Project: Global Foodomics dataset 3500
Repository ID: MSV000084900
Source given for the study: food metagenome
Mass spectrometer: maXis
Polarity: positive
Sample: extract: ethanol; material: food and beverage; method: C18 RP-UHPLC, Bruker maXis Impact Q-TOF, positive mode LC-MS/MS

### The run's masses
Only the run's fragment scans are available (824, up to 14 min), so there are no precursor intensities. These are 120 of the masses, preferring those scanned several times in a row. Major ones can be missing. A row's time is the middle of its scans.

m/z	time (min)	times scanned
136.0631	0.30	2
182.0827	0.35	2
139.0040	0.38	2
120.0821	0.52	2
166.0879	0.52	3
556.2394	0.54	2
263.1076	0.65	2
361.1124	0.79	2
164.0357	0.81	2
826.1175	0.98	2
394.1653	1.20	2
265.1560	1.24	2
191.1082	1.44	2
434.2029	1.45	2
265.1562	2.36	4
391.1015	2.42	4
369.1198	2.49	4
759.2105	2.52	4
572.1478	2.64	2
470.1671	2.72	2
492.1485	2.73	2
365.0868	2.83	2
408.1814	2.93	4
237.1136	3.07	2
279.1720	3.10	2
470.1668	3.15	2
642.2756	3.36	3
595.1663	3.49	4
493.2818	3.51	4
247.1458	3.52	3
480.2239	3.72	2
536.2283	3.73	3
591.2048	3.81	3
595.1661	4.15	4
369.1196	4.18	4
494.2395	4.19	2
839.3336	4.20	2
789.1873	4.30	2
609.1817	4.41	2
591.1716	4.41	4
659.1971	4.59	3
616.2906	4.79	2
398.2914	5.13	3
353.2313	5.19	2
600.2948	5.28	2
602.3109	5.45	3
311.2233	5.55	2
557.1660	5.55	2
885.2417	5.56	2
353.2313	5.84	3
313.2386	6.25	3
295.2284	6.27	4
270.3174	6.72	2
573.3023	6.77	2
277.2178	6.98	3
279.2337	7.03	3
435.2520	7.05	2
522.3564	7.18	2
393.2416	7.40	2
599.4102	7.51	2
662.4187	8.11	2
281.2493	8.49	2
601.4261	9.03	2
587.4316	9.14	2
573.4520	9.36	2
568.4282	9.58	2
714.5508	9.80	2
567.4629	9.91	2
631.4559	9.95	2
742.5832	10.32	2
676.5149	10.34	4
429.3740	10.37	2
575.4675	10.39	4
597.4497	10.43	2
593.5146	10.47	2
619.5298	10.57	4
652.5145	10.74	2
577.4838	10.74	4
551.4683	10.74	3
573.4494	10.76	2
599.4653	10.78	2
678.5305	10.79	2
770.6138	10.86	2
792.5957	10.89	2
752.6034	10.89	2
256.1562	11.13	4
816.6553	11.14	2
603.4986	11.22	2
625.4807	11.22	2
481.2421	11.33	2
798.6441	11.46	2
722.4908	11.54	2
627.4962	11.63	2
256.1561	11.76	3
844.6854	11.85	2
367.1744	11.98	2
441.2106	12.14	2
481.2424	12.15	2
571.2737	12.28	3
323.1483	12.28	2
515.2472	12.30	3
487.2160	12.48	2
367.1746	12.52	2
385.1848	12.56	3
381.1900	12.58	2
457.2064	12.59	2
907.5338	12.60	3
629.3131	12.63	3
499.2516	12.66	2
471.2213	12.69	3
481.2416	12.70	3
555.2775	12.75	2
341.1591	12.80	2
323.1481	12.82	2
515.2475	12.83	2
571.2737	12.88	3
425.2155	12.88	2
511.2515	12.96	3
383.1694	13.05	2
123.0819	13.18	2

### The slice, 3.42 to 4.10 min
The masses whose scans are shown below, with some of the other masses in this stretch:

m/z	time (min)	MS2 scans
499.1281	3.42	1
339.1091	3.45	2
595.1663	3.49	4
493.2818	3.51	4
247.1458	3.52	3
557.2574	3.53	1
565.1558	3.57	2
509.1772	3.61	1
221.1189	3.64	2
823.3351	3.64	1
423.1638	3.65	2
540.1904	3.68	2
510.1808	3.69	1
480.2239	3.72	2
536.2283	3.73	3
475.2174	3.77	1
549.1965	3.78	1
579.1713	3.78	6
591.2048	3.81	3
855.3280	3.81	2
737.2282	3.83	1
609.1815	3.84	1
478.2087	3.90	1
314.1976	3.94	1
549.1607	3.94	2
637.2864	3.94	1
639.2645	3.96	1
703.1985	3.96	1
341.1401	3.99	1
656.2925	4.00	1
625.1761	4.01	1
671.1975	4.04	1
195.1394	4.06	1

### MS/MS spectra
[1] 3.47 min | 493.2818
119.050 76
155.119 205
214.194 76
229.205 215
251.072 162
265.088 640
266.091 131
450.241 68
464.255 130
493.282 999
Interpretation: [M+H]+ of C28H36N4O4; a weak lead is O=C1C2c3cc(ccc3OC2c2ccc(O)cc2)C2CC(O)=NCCCN1CCCCNCCCN2 or something close to it.
Annotated peaks:
493.282 = C28H37N4O4+ precursor
464.255 = C27H34N3O4+
450.241 = C26H32N3O4+
265.088 = C17H13O3+
251.072 = C16H11O3+
229.205 = C11H25N4O+
214.194 = C11H24N3O+
155.119 = C8H15N2O+
119.050 = C8H7O+
Ranked candidates for C28H36N4O4 [M+H]+:
0.35 O=C1C2c3cc(ccc3OC2c2ccc(O)cc2)C2CC(O)=NCCCN1CCCCNCCCN2
0.12 O=C1CC2NCCCNCCCCN(CCCN1)C(=O)C=Cc1ccc(O)c(c1)Oc1ccc2cc1
0.11 O=C1CC2NCCCNCCCCN(CCCN1)C(=O)C1c3c(cccc32)OC1c1ccc(O)cc1
0.06 O=C1CC2NCCCCNCCCN(CCCN1)C(=O)C1c3cc2ccc3OC1c1ccc(O)cc1
0.36 other

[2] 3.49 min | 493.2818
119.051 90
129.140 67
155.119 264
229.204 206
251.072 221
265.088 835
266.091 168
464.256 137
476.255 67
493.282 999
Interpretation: [M+H]+ of C28H36N4O4; a weak lead is O=C1C2c3cc(ccc3OC2c2ccc(O)cc2)C2CC(O)=NCCCN1CCCCNCCCN2 or something close to it.
Annotated peaks:
493.282 = C28H37N4O4+ precursor
476.255 = C28H34N3O4+
464.256 = C27H34N3O4+
265.088 = C17H13O3+
251.072 = C16H11O3+
229.204 = C11H25N4O+
155.119 = C8H15N2O+
129.140 = C7H17N2+
119.051 = C8H7O+
Ranked candidates for C28H36N4O4 [M+H]+:
0.35 O=C1C2c3cc(ccc3OC2c2ccc(O)cc2)C2CC(O)=NCCCN1CCCCNCCCN2
0.12 O=C1CC2NCCCNCCCCN(CCCN1)C(=O)C=Cc1ccc(O)c(c1)Oc1ccc2cc1
0.11 O=C1CC2NCCCNCCCCN(CCCN1)C(=O)C1c3c(cccc32)OC1c1ccc(O)cc1
0.06 O=C1CC2NCCCCNCCCN(CCCN1)C(=O)C1c3cc2ccc3OC1c1ccc(O)cc1
0.36 other

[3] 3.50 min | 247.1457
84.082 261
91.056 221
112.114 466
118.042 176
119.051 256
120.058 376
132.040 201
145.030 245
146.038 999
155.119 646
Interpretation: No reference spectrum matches. Ranked ion formulas (unconfirmed): C14H19N2O2+, score 0.60. Under C14H19N2O2+: assigned product ions: 155.119 C8H15N2O+, 145.030 C9H5O2+, 119.051 C8H7O+, 112.114 C7H14N+, 91.056 C7H7+, 84.082 C5H10N+.

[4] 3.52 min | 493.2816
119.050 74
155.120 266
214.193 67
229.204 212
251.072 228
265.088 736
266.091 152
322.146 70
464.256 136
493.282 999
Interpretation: [M+H]+ of C28H36N4O4; a weak lead is O=C1C2c3cc(ccc3OC2c2ccc(O)cc2)C2CC(O)=NCCCN1CCCCNCCCN2 or something close to it.
Annotated peaks:
493.282 = C28H37N4O4+ precursor
464.256 = C27H34N3O4+
322.146 = C20H20NO3+
265.088 = C17H13O3+
251.072 = C16H11O3+
229.204 = C11H25N4O+
214.193 = C11H24N3O+
155.120 = C8H15N2O+
119.050 = C8H7O+
Ranked candidates for C28H36N4O4 [M+H]+:
0.35 O=C1C2c3cc(ccc3OC2c2ccc(O)cc2)C2CC(O)=NCCCN1CCCCNCCCN2
0.12 O=C1CC2NCCCNCCCCN(CCCN1)C(=O)C=Cc1ccc(O)c(c1)Oc1ccc2cc1
0.11 O=C1CC2NCCCNCCCCN(CCCN1)C(=O)C1c3c(cccc32)OC1c1ccc(O)cc1
0.06 O=C1CC2NCCCCNCCCN(CCCN1)C(=O)C1c3cc2ccc3OC1c1ccc(O)cc1
0.36 other

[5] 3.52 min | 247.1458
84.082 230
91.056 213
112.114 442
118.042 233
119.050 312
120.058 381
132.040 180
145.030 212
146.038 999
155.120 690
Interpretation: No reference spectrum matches. Ranked ion formulas (unconfirmed): C14H19N2O2+, score 0.57. Under C14H19N2O2+: assigned ions: 155.120 C8H15N2O+, 145.030 C9H5O2+, 119.050 C8H7O+, 112.114 C7H14N+, 91.056 C7H7+, 84.082 C5H10N+.

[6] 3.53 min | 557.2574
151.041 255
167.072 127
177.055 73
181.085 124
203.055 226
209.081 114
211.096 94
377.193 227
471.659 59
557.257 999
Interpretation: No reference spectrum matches. Formula: undetermined. Precursor loses C6H12O6 to 377.193.

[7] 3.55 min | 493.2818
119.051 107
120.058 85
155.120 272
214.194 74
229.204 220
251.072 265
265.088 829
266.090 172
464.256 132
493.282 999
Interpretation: [M+H]+ of C28H36N4O4; a weak lead is O=C1C2c3cc(ccc3OC2c2ccc(O)cc2)C2CC(O)=NCCCN1CCCCNCCCN2 or something close to it.
Annotated peaks:
493.282 = C28H37N4O4+ precursor
464.256 = C27H34N3O4+
265.088 = C17H13O3+
251.072 = C16H11O3+
229.204 = C11H25N4O+
214.194 = C11H24N3O+
155.120 = C8H15N2O+
119.051 = C8H7O+
Ranked candidates for C28H36N4O4 [M+H]+:
0.35 O=C1C2c3cc(ccc3OC2c2ccc(O)cc2)C2CC(O)=NCCCN1CCCCNCCCN2
0.12 O=C1CC2NCCCNCCCCN(CCCN1)C(=O)C=Cc1ccc(O)c(c1)Oc1ccc2cc1
0.11 O=C1CC2NCCCNCCCCN(CCCN1)C(=O)C1c3c(cccc32)OC1c1ccc(O)cc1
0.06 O=C1CC2NCCCCNCCCN(CCCN1)C(=O)C1c3cc2ccc3OC1c1ccc(O)cc1
0.36 other

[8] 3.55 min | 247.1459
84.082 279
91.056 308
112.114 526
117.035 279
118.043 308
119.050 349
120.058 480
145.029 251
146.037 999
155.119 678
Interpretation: Ion formula probably C12H20N2NaO2+. Another ion of the same compound would help confirm this.
Annotated peaks:
155.119 = C8H15N2O+
119.050 = C8H7O+
117.035 = C8H5O+
112.114 = C7H14N+
91.056 = C7H7+
84.082 = C5H10N+

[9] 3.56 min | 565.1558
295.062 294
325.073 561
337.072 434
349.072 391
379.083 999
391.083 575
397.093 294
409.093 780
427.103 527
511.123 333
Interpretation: The ion is C26H29O14+. Class: Flavonoids.
Annotated peaks:
511.123 = C26H23O11+
427.103 = C22H19O9+
397.093 = C21H17O8+
337.072 = C19H13O6+
325.073 = C18H13O6+
295.062 = C17H11O5+

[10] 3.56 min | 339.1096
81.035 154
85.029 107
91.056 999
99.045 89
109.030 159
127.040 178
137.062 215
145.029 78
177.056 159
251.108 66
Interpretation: Ion formula probably C16H19O8+.
Annotated peaks:
177.056 = C10H9O3+
145.029 = C9H5O2+
137.062 = C8H9O2+
127.040 = C6H7O3+
109.030 = C6H5O2+
99.045 = C5H7O2+
91.056 = C7H7+
85.029 = C4H5O2+
81.035 = C5H5O+

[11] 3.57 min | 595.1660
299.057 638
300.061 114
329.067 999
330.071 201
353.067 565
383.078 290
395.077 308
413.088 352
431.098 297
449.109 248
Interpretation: The ion is C27H31O15+. Class: Flavonoids.
Annotated peaks:
449.109 = C21H21O11+
431.098 = C21H19O10+
413.088 = C21H17O9+
383.078 = C20H15O8+
353.067 = C19H13O7+
329.067 = C17H13O7+
299.057 = C16H11O6+

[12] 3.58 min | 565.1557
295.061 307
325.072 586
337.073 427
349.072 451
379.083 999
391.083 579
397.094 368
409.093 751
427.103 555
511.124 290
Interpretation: The ion is C26H29O14+. Class: Flavonoids.
Annotated peaks:
511.124 = C26H23O11+
427.103 = C22H19O9+
397.094 = C21H17O8+
337.073 = C19H13O6+
325.072 = C18H13O6+
295.061 = C17H11O5+

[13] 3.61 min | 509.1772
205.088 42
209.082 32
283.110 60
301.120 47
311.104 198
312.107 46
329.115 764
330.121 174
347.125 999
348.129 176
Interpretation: Ion C23H29N2O11+, likely [M+H]+ of C23H28N2O11; structure open.
Annotated peaks:
347.125 = C17H19N2O6+
329.115 = C17H17N2O5+
311.104 = C17H15N2O4+
301.120 = C16H17N2O4+
283.110 = C16H15N2O3+
205.088 = C12H13O3+

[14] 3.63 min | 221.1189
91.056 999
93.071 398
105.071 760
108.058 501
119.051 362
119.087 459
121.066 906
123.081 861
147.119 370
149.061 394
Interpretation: The ion is C13H17O3+.
Annotated peaks:
149.061 = C9H9O2+
147.119 = C11H15+
123.081 = C8H11O+
121.066 = C8H9O+
119.087 = C9H11+
119.051 = C8H7O+
105.071 = C8H9+
93.071 = C7H9+
91.056 = C7H7+

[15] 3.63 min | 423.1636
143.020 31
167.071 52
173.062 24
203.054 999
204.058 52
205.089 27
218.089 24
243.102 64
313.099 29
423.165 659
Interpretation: Ion C19H28NaO9+, likely [M+Na]+ of C19H28O9; structure open.
Annotated peaks:
423.165 = C19H28NaO9+ precursor
243.102 = C13H16NaO3+
203.054 = C6H12NaO6+
167.071 = C9H11O3+

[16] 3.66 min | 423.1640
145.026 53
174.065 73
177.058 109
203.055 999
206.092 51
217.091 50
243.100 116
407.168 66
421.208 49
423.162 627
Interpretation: Ion C19H28NaO9+, likely [M+Na]+ of C19H28O9; structure open. This scan alone may not settle the call.
Annotated peaks:
423.162 = C19H28NaO9+ precursor
243.100 = C13H16NaO3+
177.058 = C10H9O3+
145.026 = C7H6NaO2+

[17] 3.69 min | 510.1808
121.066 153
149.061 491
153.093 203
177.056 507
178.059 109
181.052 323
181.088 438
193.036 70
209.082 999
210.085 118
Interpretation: Ion formula probably C23H29N2O11+. What was isolated is the M+1 isotope of that ion.

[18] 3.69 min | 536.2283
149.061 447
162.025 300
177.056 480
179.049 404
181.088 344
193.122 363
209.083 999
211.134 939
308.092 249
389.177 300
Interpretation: Ion formula probably C22H38N3O10S+. Another ion of the same compound would help confirm this.
Annotated peaks:
308.092 = C10H18N3O6S+
211.134 = C12H19O3+
181.088 = C10H13O3+
177.056 = C10H9O3+
162.025 = C5H8NO3S+
149.061 = C9H9O2+

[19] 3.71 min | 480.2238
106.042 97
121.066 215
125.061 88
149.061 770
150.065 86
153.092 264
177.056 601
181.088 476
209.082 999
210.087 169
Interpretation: Ion C24H34NO9+, likely [M+NH4]+ of C24H30O9; structure open.
Annotated peaks:
181.088 = C10H13O3+
177.056 = C10H9O3+
153.092 = C9H13O2+
149.061 = C9H9O2+
125.061 = C7H9O2+
121.066 = C8H9O+

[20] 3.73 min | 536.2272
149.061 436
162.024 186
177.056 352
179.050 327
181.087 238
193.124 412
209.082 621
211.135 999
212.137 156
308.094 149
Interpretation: Ion formula probably C22H38N3O10S+. Another ion of the same compound would help confirm this.
Annotated peaks:
308.094 = C10H18N3O6S+
211.135 = C12H19O3+
193.124 = C12H17O2+
181.087 = C10H13O3+
177.056 = C10H9O3+
162.024 = C5H8NO3S+
149.061 = C9H9O2+

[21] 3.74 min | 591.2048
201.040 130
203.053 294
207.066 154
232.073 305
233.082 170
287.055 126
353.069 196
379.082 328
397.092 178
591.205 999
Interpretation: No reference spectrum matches. Formula: undetermined.

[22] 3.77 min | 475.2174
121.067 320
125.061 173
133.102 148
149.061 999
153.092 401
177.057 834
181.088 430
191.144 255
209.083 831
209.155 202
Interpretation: Ion formula probably C22H35O11+. This scan alone may not settle the call.
Annotated peaks:
209.155 = C13H21O2+
191.144 = C13H19O+
181.088 = C10H13O3+
177.057 = C10H9O3+
153.092 = C9H13O2+
149.061 = C9H9O2+
133.102 = C10H13+
125.061 = C7H9O2+
121.067 = C8H9O+

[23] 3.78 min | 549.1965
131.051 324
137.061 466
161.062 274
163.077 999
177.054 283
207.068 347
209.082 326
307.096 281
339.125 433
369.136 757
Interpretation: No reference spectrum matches. Ranked ion formulas (unconfirmed): C22H33N2O14+, score 0.11. Precursor loses C6H12O6 to 369.136.

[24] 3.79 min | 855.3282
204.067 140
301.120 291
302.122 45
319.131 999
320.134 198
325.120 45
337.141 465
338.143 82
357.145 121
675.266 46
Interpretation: Ion C41H51N4O16+, likely [M+H]+ of C41H50N4O16; structure open.
Annotated peaks:
204.067 = C11H10NO3+

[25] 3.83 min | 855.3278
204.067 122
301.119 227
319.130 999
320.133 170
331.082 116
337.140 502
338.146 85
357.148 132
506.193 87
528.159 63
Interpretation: Ion C41H51N4O16+, likely [M+H]+ of C41H50N4O16; structure open.
Annotated peaks:
204.067 = C11H10NO3+

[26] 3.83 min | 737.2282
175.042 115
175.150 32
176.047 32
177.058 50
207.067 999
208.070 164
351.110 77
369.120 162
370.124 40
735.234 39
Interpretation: Ion C34H41O18+, likely [M+H-H2O]+ of C34H42O19; structure open. Class: Cinnamic acids and derivatives.
Annotated peaks:
369.120 = C17H21O9+
351.110 = C17H19O8+
207.067 = C11H11O4+
177.058 = C10H9O3+
175.042 = C10H7O3+
Ranked candidates for C34H42O19 [M+H-H2O]+:
0.06 1,2-Disinapoylgentiobiose, COc1cc(C=CC(=O)OC2OC(COC3OC(CO)C(O)C(O)C3O)C(O)C(O)C2OC(=O)C=Cc2cc(OC)c(O)c(OC)c2)cc(OC)c1O
0.06 3',6-Disinapoylsucrose, COc1cc(C=CC(=O)OCC2OC(OC3(CO)OC(CO)C(O)C3OC(=O)C=Cc3cc(OC)c(O)c(OC)c3)C(O)C(O)C2O)cc(OC)c1O
0.03 COc1cc(C=CC(=O)OCC2OC(CO)(OC3OC(CO)C(O)C(OC(=O)C=Cc4cc(OC)c(O)c(OC)c4)C3O)C(O)C2O)cc(OC)c1O
0.85 other

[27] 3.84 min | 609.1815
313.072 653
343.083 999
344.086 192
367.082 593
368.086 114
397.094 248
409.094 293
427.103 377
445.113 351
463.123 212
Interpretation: [M+H]+ of C28H32O15; a weak lead is Diosmetin 8-C-(2''-rhamnosylglucoside), COc1ccc(-c2cc(=O)c3c(O)cc(O)c(C4OC(CO)C(O)C(O)C4OC4OC(C)C(O)C(O)C4O)c3o2)cc1O or something close to it. Class: Flavonoids.
Annotated peaks:
463.123 = C22H23O11+
445.113 = C22H21O10+
427.103 = C22H19O9+
397.094 = C21H17O8+
367.082 = C20H15O7+
343.083 = C18H15O7+
313.072 = C17H13O6+

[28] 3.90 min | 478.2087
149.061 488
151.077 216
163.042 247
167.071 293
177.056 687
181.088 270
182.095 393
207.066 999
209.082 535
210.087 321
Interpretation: Ion formula probably C24H32NO9+.
Annotated peaks:
207.066 = C11H11O4+
181.088 = C10H13O3+
177.056 = C10H9O3+
167.071 = C9H11O3+
163.042 = C9H7O3+
151.077 = C9H11O2+
149.061 = C9H9O2+
Ranked candidates for C24H28O9 [M+NH4]+:
0.06 COc1cc(C(=O)C(C)Oc2c(OC)cc(C=CCO)cc2OC)cc(OC)c1OC(C)=O (in silico)
0.04 COc1cc(C(OC(C)=O)C(C)Oc2c(OC)cc(C=CC=O)cc2OC)cc(OC)c1O (in silico)
0.90 other

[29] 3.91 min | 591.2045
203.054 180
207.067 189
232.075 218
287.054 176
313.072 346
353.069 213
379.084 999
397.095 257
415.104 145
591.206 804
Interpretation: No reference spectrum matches. Ranked ion formulas (unconfirmed): C24H35N2O15+, score 0.13.

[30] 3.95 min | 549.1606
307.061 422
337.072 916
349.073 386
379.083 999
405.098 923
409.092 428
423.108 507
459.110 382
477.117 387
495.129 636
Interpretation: Ion C26H29O13+, likely [M+H]+ of C26H28O13; structure open. Class: Flavonoids.
Annotated peaks:
495.129 = C26H23O10+
459.110 = C26H19O8+
423.108 = C23H19O8+
405.098 = C23H17O7+
337.072 = C19H13O6+
307.061 = C18H11O5+
Ranked candidates for C26H28O13 [M+H]+:
0.08 CC1OC(c2c(O)c(C3OCC(O)C(O)C3O)c3oc(-c4ccc(O)cc4)cc(=O)c3c2O)C(O)C(O)C1O (in silico)
0.04 CC1OC(c2c(O)c(C3OCC(O)C(O)C3O)c(O)c3c(=O)cc(-c4ccc(O)cc4)oc23)C(O)C(O)C1O (in silico)
0.88 other

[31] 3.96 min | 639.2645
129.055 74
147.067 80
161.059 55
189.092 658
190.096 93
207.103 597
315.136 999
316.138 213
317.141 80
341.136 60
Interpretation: Ion formula probably C29H44NaO14+. This scan alone may not settle the call.
Annotated peaks:
161.059 = C8H10NaO2+
147.067 = C6H11O4+

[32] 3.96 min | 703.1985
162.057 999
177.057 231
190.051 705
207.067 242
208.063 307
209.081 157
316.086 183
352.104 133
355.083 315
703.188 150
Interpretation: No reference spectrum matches. Formula: undetermined.

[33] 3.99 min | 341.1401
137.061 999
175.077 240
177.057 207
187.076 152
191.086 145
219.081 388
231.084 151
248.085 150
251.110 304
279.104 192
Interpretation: The ion is C20H21O5+.
Annotated peaks:
279.104 = C18H15O3+
251.110 = C17H15O2+
231.084 = C17H11O+
219.081 = C16H11O+
191.086 = C15H11+
187.076 = C12H11O2+
177.057 = C10H9O3+
175.077 = C11H11O2+
137.061 = C8H9O2+

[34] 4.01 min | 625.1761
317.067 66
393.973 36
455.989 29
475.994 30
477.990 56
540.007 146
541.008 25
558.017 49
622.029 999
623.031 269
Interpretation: The ion is C28H33O16+. Some main peaks are unassigned, so the spectrum may be mixed.

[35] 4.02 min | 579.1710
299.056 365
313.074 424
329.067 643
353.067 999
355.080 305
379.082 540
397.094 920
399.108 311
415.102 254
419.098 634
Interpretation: [M+H]+ of C27H30O14; a weak lead is CC1OC(OC2C(c3c(O)cc4oc(-c5ccc(O)c(O)c5)cc(=O)c4c3O)OC(C)C(O)C2O)C(O)C(O)C1O or something close to it. Class: Flavonoids.
Annotated peaks:
419.098 = C20H19O10+
415.102 = C21H19O9+
399.108 = C21H19O8+
397.094 = C21H17O8+
353.067 = C19H13O7+
329.067 = C17H13O7+
313.074 = C17H13O6+
299.056 = C16H11O6+
Ranked candidates for C27H30O14 [M+H]+:
0.10 CC1OC(OC2C(c3c(O)cc4oc(-c5ccc(O)c(O)c5)cc(=O)c4c3O)OC(C)C(O)C2O)C(O)C(O)C1O
0.90 other

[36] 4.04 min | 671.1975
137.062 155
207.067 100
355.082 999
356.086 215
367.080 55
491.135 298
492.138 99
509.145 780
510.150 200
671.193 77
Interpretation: The ion is C33H35O15+.
Annotated peaks:
509.145 = C27H25O10+
491.135 = C27H23O9+
207.067 = C11H11O4+
137.062 = C8H9O2+

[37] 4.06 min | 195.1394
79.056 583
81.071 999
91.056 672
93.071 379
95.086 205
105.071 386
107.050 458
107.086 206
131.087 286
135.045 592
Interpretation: The ion is C12H19O2+.
Annotated peaks:
131.087 = C10H11+
107.086 = C8H11+
107.050 = C7H7O+
105.071 = C8H9+
95.086 = C7H11+
93.071 = C7H9+
91.056 = C7H7+
81.071 = C6H9+
79.056 = C6H7+

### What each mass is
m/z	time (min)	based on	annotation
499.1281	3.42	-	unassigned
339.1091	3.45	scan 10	tentatively C16H19O8+
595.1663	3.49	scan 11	C27H31O15+
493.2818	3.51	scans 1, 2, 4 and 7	tentatively O=C1C2c3cc(ccc3OC2c2ccc(O)cc2)C2CC(O)=NCCCN1CCCCNCCCN2 or an isomer, C28H36N4O4 [M+H]+
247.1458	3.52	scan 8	tentatively C12H20N2NaO2+
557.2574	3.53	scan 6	unassigned
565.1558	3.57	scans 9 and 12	C26H29O14+
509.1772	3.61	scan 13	probably C23H28N2O11 [M+H]+
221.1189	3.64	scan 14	C13H17O3+
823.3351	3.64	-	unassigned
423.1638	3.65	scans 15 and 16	probably C19H28O9 [M+Na]+
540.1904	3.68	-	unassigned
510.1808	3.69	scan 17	perhaps an isotope peak of C23H29N2O11+
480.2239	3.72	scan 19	probably C24H30O9 [M+NH4]+
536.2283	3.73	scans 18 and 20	tentatively C22H38N3O10S+
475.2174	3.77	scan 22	tentatively C22H35O11+
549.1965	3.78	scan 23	unassigned
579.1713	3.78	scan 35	tentatively CC1OC(OC2C(c3c(O)cc4oc(-c5ccc(O)c(O)c5)cc(=O)c4c3O)OC(C)C(O)C2O)C(O)C(O)C1O or an isomer, C27H30O14 [M+H]+
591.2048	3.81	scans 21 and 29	unassigned
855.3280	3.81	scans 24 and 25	probably C41H50N4O16 [M+H]+
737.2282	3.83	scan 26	probably C34H42O19 [M+H-H2O]+
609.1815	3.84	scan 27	tentatively Diosmetin 8-C-(2''-rhamnosylglucoside) or an isomer, C28H32O15 [M+H]+
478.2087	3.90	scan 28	tentatively C24H32NO9+
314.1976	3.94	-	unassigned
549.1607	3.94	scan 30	probably C26H28O13 [M+H]+
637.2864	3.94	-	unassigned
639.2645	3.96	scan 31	tentatively C29H44NaO14+
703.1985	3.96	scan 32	unassigned
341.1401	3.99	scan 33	C20H21O5+
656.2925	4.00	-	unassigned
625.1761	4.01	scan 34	probably C28H33O16+ (the spectrum may be mixed)
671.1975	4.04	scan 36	C33H35O15+
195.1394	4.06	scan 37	C12H19O2+